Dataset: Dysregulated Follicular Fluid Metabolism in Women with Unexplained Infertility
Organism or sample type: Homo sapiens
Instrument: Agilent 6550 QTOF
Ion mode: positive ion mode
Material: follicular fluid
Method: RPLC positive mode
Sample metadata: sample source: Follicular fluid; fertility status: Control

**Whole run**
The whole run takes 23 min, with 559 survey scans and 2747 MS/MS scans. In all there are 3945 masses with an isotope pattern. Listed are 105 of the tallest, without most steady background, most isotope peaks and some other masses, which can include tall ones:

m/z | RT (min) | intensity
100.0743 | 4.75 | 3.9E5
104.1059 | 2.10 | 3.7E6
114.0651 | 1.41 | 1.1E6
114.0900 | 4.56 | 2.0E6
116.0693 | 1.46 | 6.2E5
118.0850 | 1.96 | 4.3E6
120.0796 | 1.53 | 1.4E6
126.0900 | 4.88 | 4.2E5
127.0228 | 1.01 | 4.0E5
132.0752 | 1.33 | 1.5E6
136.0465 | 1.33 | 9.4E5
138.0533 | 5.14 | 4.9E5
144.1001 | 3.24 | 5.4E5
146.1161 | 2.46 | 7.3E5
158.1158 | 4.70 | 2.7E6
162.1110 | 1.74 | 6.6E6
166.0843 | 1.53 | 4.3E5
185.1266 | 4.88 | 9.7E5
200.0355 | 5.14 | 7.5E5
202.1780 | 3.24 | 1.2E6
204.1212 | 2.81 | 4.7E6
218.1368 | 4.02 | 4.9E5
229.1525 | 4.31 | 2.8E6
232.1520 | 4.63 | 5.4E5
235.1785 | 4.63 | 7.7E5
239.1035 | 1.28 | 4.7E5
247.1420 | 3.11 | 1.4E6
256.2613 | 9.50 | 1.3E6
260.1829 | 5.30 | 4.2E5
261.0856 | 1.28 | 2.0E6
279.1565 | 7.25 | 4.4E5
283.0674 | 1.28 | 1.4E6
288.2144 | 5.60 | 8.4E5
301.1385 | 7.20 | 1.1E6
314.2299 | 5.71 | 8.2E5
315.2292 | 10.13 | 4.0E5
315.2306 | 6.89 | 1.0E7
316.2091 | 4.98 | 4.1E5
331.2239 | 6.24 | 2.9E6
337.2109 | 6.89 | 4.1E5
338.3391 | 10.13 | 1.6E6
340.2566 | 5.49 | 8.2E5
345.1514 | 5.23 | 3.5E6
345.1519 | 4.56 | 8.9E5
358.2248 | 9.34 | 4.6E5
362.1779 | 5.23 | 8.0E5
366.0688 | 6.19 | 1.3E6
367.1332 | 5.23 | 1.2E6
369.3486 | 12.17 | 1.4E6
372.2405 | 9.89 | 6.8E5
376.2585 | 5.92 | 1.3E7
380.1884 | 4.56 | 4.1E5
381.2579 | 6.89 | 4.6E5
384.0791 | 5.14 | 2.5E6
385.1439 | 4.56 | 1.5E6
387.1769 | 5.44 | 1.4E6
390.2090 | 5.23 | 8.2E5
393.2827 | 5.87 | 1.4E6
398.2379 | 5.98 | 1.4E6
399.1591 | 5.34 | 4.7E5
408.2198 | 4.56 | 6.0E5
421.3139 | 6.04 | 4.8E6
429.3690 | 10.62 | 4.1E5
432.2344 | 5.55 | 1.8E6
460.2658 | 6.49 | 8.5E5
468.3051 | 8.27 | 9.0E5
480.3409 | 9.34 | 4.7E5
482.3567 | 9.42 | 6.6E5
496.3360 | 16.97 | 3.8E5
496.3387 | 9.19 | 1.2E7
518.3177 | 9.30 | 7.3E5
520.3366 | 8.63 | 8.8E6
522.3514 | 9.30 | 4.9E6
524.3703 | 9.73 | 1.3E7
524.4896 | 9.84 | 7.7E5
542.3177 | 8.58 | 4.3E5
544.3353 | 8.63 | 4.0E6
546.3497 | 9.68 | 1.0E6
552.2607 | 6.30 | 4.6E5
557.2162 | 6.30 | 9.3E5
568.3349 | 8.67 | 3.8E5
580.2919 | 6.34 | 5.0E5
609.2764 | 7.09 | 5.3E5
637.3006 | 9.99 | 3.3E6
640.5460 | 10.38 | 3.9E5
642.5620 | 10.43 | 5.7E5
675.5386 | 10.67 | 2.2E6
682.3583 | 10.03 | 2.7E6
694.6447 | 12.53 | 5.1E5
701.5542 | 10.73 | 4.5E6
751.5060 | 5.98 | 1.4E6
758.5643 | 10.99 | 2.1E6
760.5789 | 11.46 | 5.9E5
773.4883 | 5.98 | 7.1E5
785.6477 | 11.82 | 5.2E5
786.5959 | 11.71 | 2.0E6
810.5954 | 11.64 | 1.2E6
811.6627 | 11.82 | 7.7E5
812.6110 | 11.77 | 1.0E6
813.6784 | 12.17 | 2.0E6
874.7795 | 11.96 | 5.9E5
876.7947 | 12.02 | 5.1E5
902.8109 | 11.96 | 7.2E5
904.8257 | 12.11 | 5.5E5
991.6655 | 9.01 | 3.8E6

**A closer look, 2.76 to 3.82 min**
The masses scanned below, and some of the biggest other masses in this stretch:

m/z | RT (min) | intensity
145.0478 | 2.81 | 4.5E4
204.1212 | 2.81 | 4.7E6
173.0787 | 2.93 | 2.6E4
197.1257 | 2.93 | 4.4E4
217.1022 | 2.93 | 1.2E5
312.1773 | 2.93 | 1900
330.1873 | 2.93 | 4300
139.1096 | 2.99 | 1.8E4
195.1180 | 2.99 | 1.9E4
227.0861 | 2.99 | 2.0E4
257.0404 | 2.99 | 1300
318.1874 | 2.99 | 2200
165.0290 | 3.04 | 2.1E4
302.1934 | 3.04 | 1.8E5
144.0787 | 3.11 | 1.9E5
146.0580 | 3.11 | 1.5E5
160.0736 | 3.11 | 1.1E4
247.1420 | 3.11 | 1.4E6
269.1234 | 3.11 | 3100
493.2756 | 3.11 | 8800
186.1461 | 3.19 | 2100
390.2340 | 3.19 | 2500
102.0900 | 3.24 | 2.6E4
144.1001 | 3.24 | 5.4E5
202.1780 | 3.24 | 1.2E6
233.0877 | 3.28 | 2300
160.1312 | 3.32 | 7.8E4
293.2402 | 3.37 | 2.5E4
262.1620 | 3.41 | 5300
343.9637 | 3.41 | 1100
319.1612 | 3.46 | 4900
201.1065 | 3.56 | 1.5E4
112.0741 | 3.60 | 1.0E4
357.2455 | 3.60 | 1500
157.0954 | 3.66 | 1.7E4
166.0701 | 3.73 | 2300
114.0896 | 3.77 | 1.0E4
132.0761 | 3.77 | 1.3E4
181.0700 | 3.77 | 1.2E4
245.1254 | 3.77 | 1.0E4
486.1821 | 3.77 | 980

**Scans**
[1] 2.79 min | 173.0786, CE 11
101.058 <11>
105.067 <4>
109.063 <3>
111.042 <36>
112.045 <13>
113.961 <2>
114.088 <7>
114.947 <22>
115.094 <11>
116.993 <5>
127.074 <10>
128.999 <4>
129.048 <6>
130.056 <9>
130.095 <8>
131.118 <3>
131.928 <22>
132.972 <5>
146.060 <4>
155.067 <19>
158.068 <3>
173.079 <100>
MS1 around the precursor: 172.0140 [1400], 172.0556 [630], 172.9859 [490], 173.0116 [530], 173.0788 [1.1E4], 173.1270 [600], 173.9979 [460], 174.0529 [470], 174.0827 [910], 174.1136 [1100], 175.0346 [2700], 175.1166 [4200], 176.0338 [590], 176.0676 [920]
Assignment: Best ion formula, uncertain: C8H13O4+. This spectrum alone may not be enough to confirm it.

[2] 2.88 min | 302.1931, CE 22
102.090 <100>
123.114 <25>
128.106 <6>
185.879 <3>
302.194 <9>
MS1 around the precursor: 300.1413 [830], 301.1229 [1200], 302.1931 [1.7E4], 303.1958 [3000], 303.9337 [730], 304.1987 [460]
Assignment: C15H28NO5+; most likely C15H27NO5 as [M+H]+. No structure assigned. (p = 0.98).
Assigned peaks: 102.090 C5H12NO+; 123.114 C9H15+; 128.106 C7H14NO+; 302.194 C15H28NO5+ precursor
Structure candidates for C15H27NO5 [M+H]+, most likely first: 0.58 CC1(C)CC(OC(=O)CCC(=O)O)CC(C)(C)N1CCO; 0.05 CC1(C)CC(O)CC(C)(C)N1CCOC(=O)CCC(=O)O; 0.04 CCON1C(C)(C)CC(OC(=O)CCC(=O)O)CC1(C)C; 0.03 CC(O)N1C(C)(C)CC(OC(=O)CCC(=O)O)CC1(C)C; 0.30 not listed

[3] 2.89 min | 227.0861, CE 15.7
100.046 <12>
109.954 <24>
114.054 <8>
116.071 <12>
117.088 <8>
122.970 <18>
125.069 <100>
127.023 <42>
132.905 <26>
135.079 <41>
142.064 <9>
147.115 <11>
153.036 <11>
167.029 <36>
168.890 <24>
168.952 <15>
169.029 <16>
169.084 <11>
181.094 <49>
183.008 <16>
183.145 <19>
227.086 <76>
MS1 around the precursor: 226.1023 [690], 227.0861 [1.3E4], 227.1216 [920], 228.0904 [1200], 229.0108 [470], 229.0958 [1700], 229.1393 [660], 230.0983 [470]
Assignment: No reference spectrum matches. No formula scored well.

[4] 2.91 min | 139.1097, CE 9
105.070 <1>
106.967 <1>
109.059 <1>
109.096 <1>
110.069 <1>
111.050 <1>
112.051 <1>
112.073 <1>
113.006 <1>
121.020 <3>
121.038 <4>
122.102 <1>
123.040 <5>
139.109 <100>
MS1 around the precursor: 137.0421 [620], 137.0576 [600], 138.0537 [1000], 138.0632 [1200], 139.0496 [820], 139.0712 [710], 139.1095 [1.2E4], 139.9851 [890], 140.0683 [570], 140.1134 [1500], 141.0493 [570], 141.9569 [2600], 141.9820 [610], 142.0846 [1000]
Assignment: Best ion formula, uncertain: C9H15O+. This scan alone may not settle the call.

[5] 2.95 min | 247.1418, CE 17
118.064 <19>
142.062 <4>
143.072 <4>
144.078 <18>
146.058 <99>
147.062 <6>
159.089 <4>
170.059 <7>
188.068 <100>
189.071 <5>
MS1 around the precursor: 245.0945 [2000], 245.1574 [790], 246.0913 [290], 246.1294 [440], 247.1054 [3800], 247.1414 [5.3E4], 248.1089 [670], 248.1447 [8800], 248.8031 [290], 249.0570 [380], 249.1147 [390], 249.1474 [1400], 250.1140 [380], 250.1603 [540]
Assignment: Ion formula C14H19N2O2+; adduct and structure open. (p = 1.00). Class: Carboxylic acids and derivatives.
Assigned peaks: 118.064 C8H8N+; 146.058 C9H8NO+; 170.059 C11H8NO+; 188.068 C11H10NO2+

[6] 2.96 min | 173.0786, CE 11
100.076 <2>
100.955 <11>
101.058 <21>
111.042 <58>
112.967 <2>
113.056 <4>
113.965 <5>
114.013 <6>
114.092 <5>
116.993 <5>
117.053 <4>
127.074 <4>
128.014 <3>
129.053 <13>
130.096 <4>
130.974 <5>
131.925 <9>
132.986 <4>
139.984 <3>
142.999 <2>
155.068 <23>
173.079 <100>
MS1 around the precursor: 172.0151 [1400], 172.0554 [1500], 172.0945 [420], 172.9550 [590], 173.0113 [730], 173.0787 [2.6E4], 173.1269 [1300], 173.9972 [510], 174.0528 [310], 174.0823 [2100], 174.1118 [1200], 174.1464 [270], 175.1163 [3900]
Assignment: Best ion formula, uncertain: C8H13O4+. This spectrum alone may not be enough to confirm it. (p = 0.84).
Assigned peaks: 101.058 C5H9O2+; 111.042 C6H7O2+; 117.053 C5H9O3+; 127.074 C7H11O2+; 129.053 C6H9O3+; 155.068 C8H11O3+; 173.079 C8H13O4+ precursor
Structure candidates, most likely first: 0.07 6-(2-hydroxyethoxy)-6-oxohexanoic acid, O=C(O)CCCCC(=O)OCCO as [M+H-H2O]+; 0.06 1,4-dioxecane-5,10-dione, O=C1CCCCC(=O)OCCO1 as [M+H]+; 0.87 not listed

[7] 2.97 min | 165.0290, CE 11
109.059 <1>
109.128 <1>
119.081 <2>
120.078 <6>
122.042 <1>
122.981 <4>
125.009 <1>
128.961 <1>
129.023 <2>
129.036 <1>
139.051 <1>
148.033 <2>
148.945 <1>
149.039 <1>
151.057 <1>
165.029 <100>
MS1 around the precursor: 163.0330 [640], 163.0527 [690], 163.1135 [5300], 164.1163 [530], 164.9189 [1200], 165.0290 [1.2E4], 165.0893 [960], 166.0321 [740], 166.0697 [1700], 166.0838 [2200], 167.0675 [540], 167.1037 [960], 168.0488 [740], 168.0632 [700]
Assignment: Best ion formula, uncertain: C5H10O4P+. This scan alone may not settle the call.

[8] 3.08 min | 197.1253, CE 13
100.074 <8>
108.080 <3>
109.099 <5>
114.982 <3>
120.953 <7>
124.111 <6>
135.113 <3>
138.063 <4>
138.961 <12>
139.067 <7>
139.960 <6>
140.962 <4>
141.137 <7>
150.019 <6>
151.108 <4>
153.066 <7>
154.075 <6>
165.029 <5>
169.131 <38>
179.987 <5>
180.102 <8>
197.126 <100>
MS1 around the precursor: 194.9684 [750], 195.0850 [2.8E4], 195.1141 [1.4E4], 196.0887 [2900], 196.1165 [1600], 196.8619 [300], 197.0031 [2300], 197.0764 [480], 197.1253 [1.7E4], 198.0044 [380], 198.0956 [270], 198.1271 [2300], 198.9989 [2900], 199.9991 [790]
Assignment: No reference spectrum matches. No formula scored well. Neutral losses: CO to 169.131. By mass alone: 141.137 C8H17N2+, 124.111 C8H14N+, 109.099 C8H13+.

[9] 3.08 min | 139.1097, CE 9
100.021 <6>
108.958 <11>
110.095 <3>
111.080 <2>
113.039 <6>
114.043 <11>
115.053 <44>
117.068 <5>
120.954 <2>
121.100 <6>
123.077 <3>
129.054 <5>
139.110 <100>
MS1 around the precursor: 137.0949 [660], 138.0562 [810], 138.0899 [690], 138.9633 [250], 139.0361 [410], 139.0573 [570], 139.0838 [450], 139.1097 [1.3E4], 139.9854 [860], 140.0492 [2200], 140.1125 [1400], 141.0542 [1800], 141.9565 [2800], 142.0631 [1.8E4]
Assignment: Ion formula C9H15O+; adduct and structure open. This scan alone may not settle the call.

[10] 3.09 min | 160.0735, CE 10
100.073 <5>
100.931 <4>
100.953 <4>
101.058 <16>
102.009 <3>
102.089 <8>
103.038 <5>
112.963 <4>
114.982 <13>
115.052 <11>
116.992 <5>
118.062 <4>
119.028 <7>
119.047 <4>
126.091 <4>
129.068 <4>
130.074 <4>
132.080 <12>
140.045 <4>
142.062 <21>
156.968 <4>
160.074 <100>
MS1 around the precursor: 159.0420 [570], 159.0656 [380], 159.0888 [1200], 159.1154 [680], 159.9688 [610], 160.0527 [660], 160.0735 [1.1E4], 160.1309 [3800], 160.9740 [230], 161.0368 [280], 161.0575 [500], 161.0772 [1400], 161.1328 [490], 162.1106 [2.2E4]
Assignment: Best ion formula, uncertain: C10H10NO+.

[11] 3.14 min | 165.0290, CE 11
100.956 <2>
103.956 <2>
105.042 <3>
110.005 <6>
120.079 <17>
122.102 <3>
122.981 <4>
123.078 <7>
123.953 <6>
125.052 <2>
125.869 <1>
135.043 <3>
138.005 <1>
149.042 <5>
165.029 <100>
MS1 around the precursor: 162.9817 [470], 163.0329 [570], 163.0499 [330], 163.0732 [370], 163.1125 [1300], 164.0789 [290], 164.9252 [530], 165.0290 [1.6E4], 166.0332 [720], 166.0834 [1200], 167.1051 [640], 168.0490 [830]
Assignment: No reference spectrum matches. No formula scored well. Neutral losses: C3H6 to 122.981.

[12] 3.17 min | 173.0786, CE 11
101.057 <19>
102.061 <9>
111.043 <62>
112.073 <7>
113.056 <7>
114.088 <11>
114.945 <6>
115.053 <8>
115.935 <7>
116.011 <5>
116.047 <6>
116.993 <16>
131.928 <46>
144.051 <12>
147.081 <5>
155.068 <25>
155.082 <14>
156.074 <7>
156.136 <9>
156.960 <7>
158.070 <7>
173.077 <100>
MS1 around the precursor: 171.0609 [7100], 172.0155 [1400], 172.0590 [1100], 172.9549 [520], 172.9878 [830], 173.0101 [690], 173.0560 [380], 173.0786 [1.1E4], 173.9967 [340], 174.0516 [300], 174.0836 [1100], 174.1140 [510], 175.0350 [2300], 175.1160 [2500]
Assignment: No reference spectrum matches. No formula scored well. Neutral losses: H2O to 155.068. By mass alone: 111.043 C6H7O2+.

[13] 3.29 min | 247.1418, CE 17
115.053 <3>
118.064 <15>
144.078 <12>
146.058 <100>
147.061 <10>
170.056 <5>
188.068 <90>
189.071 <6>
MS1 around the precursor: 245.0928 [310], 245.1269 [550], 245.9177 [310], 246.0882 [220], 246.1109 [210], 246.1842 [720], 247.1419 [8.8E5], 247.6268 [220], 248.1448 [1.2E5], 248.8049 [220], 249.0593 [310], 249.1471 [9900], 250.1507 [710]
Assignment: Ion formula C14H19N2O2+; adduct and structure open. (p = 1.00).
Assigned peaks: 118.064 C8H8N+; 146.058 C9H8NO+; 188.068 C11H10NO2+

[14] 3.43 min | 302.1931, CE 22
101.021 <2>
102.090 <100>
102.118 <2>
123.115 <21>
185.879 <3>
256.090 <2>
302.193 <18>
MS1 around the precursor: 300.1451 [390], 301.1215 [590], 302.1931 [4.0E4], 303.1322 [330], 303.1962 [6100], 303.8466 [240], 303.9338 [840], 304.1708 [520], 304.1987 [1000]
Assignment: Tentatively CC1(C)CC(OC(=O)CCC(=O)O)CC(C)(C)N1CCO (C15H27NO5, [M+H]+). This scan alone may not settle the call. (p = 0.60).
Assigned peaks: 102.090 C5H12NO+; 123.115 C9H15+; 302.193 C15H28NO5+ precursor
Structure candidates for C15H27NO5 [M+H]+, most likely first: 0.60 CC1(C)CC(OC(=O)CCC(=O)O)CC(C)(C)N1CCO; 0.04 CC1(C)CC(O)CC(C)(C)N1CCOC(=O)CCC(=O)O; 0.03 CCON1C(C)(C)CC(OC(=O)CCC(=O)O)CC1(C)C; 0.03 CC(O)N1C(C)(C)CC(OC(=O)CCC(=O)O)CC1(C)C; 0.30 not listed

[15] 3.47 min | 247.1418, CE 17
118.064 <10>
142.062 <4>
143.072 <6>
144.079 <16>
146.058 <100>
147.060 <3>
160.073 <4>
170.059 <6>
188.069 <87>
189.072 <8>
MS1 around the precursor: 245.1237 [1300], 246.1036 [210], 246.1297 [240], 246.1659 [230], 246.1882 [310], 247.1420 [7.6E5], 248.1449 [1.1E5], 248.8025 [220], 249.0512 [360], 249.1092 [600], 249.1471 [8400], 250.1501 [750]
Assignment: Ion formula C14H19N2O2+; adduct and structure open. (p = 1.00).
Assigned peaks: 118.064 C8H8N+; 144.079 C10H10N+; 146.058 C9H8NO+; 160.073 C10H10NO+; 170.059 C11H8NO+; 188.069 C11H10NO2+

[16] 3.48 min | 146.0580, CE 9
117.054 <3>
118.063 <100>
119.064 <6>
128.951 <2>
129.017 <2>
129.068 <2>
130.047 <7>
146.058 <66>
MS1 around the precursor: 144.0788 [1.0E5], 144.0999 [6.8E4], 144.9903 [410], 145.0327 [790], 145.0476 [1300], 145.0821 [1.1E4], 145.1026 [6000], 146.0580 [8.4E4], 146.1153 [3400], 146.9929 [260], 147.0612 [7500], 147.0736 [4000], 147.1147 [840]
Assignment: This mass peaks at the same time as that of scan 5, whose fragments include this mass, so it may be a piece formed before the scan. Going by this scan only: Ion formula C9H8NO+; adduct and structure open. This scan alone may not settle the call. (p = 0.97).
Assigned peaks: 118.063 C8H8N+; 146.058 C9H8NO+ precursor

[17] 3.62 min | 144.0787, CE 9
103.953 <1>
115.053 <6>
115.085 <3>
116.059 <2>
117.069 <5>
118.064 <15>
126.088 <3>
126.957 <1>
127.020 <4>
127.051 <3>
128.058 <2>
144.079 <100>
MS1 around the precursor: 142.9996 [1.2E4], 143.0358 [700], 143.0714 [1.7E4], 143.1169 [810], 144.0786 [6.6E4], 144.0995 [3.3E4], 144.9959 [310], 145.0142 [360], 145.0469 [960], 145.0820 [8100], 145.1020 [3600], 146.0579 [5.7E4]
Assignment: Elutes with scan 15, which has this ion among its fragments, so it may be a piece broken off in the ion source. Without that clue: Best ion formula, uncertain: C10H10N+. This scan alone may not settle the call. (p = 0.87).
Assigned peaks: 115.053 C9H7+; 117.069 C9H9+; 118.064 C8H8N+; 144.079 C10H10N+ precursor

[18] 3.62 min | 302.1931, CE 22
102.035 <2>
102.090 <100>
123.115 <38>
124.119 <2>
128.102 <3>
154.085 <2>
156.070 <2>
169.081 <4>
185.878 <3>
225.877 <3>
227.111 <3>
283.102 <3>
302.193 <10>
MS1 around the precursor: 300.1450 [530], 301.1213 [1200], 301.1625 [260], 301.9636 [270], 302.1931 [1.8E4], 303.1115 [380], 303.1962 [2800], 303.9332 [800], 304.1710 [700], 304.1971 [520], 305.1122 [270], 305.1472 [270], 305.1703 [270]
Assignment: C15H28NO5+; most likely C15H27NO5 as [M+H]+. No structure assigned. This scan alone may not settle the call. (p = 0.90).
Assigned peaks: 102.090 C5H12NO+; 123.115 C9H15+; 302.193 C15H28NO5+ precursor
Structure candidates for C15H27NO5 [M+H]+, most likely first: 0.39 CC1(C)CC(OC(=O)CCC(=O)O)CC(C)(C)N1CCO; 0.08 CCON1C(C)(C)CC(OC(=O)CCC(=O)O)CC1(C)C; 0.04 CC(O)N1C(C)(C)CC(OC(=O)CCC(=O)O)CC1(C)C; 0.49 not listed

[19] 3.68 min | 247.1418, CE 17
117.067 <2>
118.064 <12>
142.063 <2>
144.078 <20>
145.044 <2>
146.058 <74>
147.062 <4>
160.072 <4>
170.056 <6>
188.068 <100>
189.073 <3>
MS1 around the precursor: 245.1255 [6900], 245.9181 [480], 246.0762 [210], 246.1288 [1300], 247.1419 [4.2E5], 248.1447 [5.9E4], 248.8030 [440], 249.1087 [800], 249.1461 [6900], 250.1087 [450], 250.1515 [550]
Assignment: Ion formula C14H19N2O2+; adduct and structure open. (p = 1.00). Class: Carboxylic acids and derivatives.
Assigned peaks: 118.064 C8H8N+; 144.078 C10H10N+; 146.058 C9H8NO+; 188.068 C11H10NO2+

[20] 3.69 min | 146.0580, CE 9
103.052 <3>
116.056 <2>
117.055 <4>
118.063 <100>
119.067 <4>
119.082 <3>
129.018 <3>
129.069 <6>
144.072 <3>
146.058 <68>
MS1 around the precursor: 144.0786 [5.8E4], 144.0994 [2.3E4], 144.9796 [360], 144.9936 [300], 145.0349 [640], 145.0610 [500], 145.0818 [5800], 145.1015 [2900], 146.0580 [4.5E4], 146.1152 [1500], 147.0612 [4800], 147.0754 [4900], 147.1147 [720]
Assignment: This mass peaks at the same time as that of scan 5, which has this ion among its fragments, so it may be a piece broken off in the ion source. Going by this scan only: Ion formula C9H8NO+; adduct and structure open. This scan alone may not settle the call. (p = 0.97).
Assigned peaks: 118.063 C8H8N+; 146.058 C9H8NO+ precursor

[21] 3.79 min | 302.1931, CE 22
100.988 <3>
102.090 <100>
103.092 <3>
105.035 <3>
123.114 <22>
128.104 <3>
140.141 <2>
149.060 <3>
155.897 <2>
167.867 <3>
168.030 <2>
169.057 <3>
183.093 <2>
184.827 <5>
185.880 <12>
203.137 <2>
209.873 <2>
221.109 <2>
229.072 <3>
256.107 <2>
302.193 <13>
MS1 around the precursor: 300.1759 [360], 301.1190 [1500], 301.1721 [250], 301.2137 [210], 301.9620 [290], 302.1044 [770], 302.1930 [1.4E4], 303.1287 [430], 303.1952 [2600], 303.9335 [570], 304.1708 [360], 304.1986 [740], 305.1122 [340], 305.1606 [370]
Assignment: Tentatively CC1(C)CC(OC(=O)CCC(=O)O)CC(C)(C)N1CCO (C15H27NO5, [M+H]+). This scan alone may not settle the call. (p = 0.60).
Assigned peaks: 102.090 C5H12NO+; 302.193 C15H28NO5+ precursor
Structure candidates for C15H27NO5 [M+H]+, most likely first: 0.60 CC1(C)CC(OC(=O)CCC(=O)O)CC(C)(C)N1CCO; 0.04 CC1(C)CC(O)CC(C)(C)N1CCOC(=O)CCC(=O)O; 0.03 CCON1C(C)(C)CC(OC(=O)CCC(=O)O)CC1(C)C; 0.03 CC(O)N1C(C)(C)CC(OC(=O)CCC(=O)O)CC1(C)C; 0.30 not listed

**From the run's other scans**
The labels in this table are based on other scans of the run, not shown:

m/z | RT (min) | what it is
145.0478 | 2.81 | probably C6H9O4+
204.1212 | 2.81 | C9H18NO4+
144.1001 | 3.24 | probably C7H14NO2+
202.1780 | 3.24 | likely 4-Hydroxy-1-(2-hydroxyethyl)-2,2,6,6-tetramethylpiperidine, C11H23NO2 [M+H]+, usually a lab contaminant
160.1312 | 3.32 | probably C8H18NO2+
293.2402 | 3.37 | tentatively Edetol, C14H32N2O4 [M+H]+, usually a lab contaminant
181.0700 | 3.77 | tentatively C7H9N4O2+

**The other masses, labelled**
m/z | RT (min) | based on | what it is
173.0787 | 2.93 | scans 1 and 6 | tentatively C8H13O4+
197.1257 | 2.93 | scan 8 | unassigned
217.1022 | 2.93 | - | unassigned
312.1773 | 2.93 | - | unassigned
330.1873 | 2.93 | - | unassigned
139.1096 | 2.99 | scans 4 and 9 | tentatively C9H15O+
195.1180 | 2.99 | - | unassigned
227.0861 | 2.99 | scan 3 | unassigned
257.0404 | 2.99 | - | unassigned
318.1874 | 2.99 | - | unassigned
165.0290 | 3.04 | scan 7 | tentatively C5H10O4P+
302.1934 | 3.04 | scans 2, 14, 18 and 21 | tentatively CC1(C)CC(OC(=O)CCC(=O)O)CC(C)(C)N1CCO, C15H27NO5 [M+H]+, usually a lab contaminant
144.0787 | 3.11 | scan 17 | tentatively C10H10N+
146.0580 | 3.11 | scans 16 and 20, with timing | C9H8NO+, probably an in-source fragment of the molecule that gives 247.1420 (C14H18N2O2)
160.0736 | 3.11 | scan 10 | tentatively C10H10NO+
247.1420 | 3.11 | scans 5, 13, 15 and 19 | C14H19N2O2+, which with 269.1234, 493.2756 and 146.0580 fits [M+H]+ of C14H18N2O2
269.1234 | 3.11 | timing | probably [M+Na]+ of the molecule that gives 247.1420 (C14H18N2O2)
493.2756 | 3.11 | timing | probably [2M+H]+ of the molecule that gives 247.1420 (C14H18N2O2)
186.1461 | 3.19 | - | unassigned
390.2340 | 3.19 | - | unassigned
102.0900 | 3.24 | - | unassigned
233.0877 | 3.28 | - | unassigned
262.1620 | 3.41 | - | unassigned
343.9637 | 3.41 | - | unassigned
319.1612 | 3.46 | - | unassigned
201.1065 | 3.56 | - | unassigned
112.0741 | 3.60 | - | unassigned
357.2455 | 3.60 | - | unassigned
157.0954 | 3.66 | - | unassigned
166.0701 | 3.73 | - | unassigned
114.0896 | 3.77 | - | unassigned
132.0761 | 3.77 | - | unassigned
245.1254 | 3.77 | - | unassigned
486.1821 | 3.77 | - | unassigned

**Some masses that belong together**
- At 3.11 min, 4 masses probably come from one molecule, C14H18N2O2: 247.1420 [M+H]+, 269.1234 [M+Na]+, 493.2756 [2M+H]+ and 146.0580 fragment.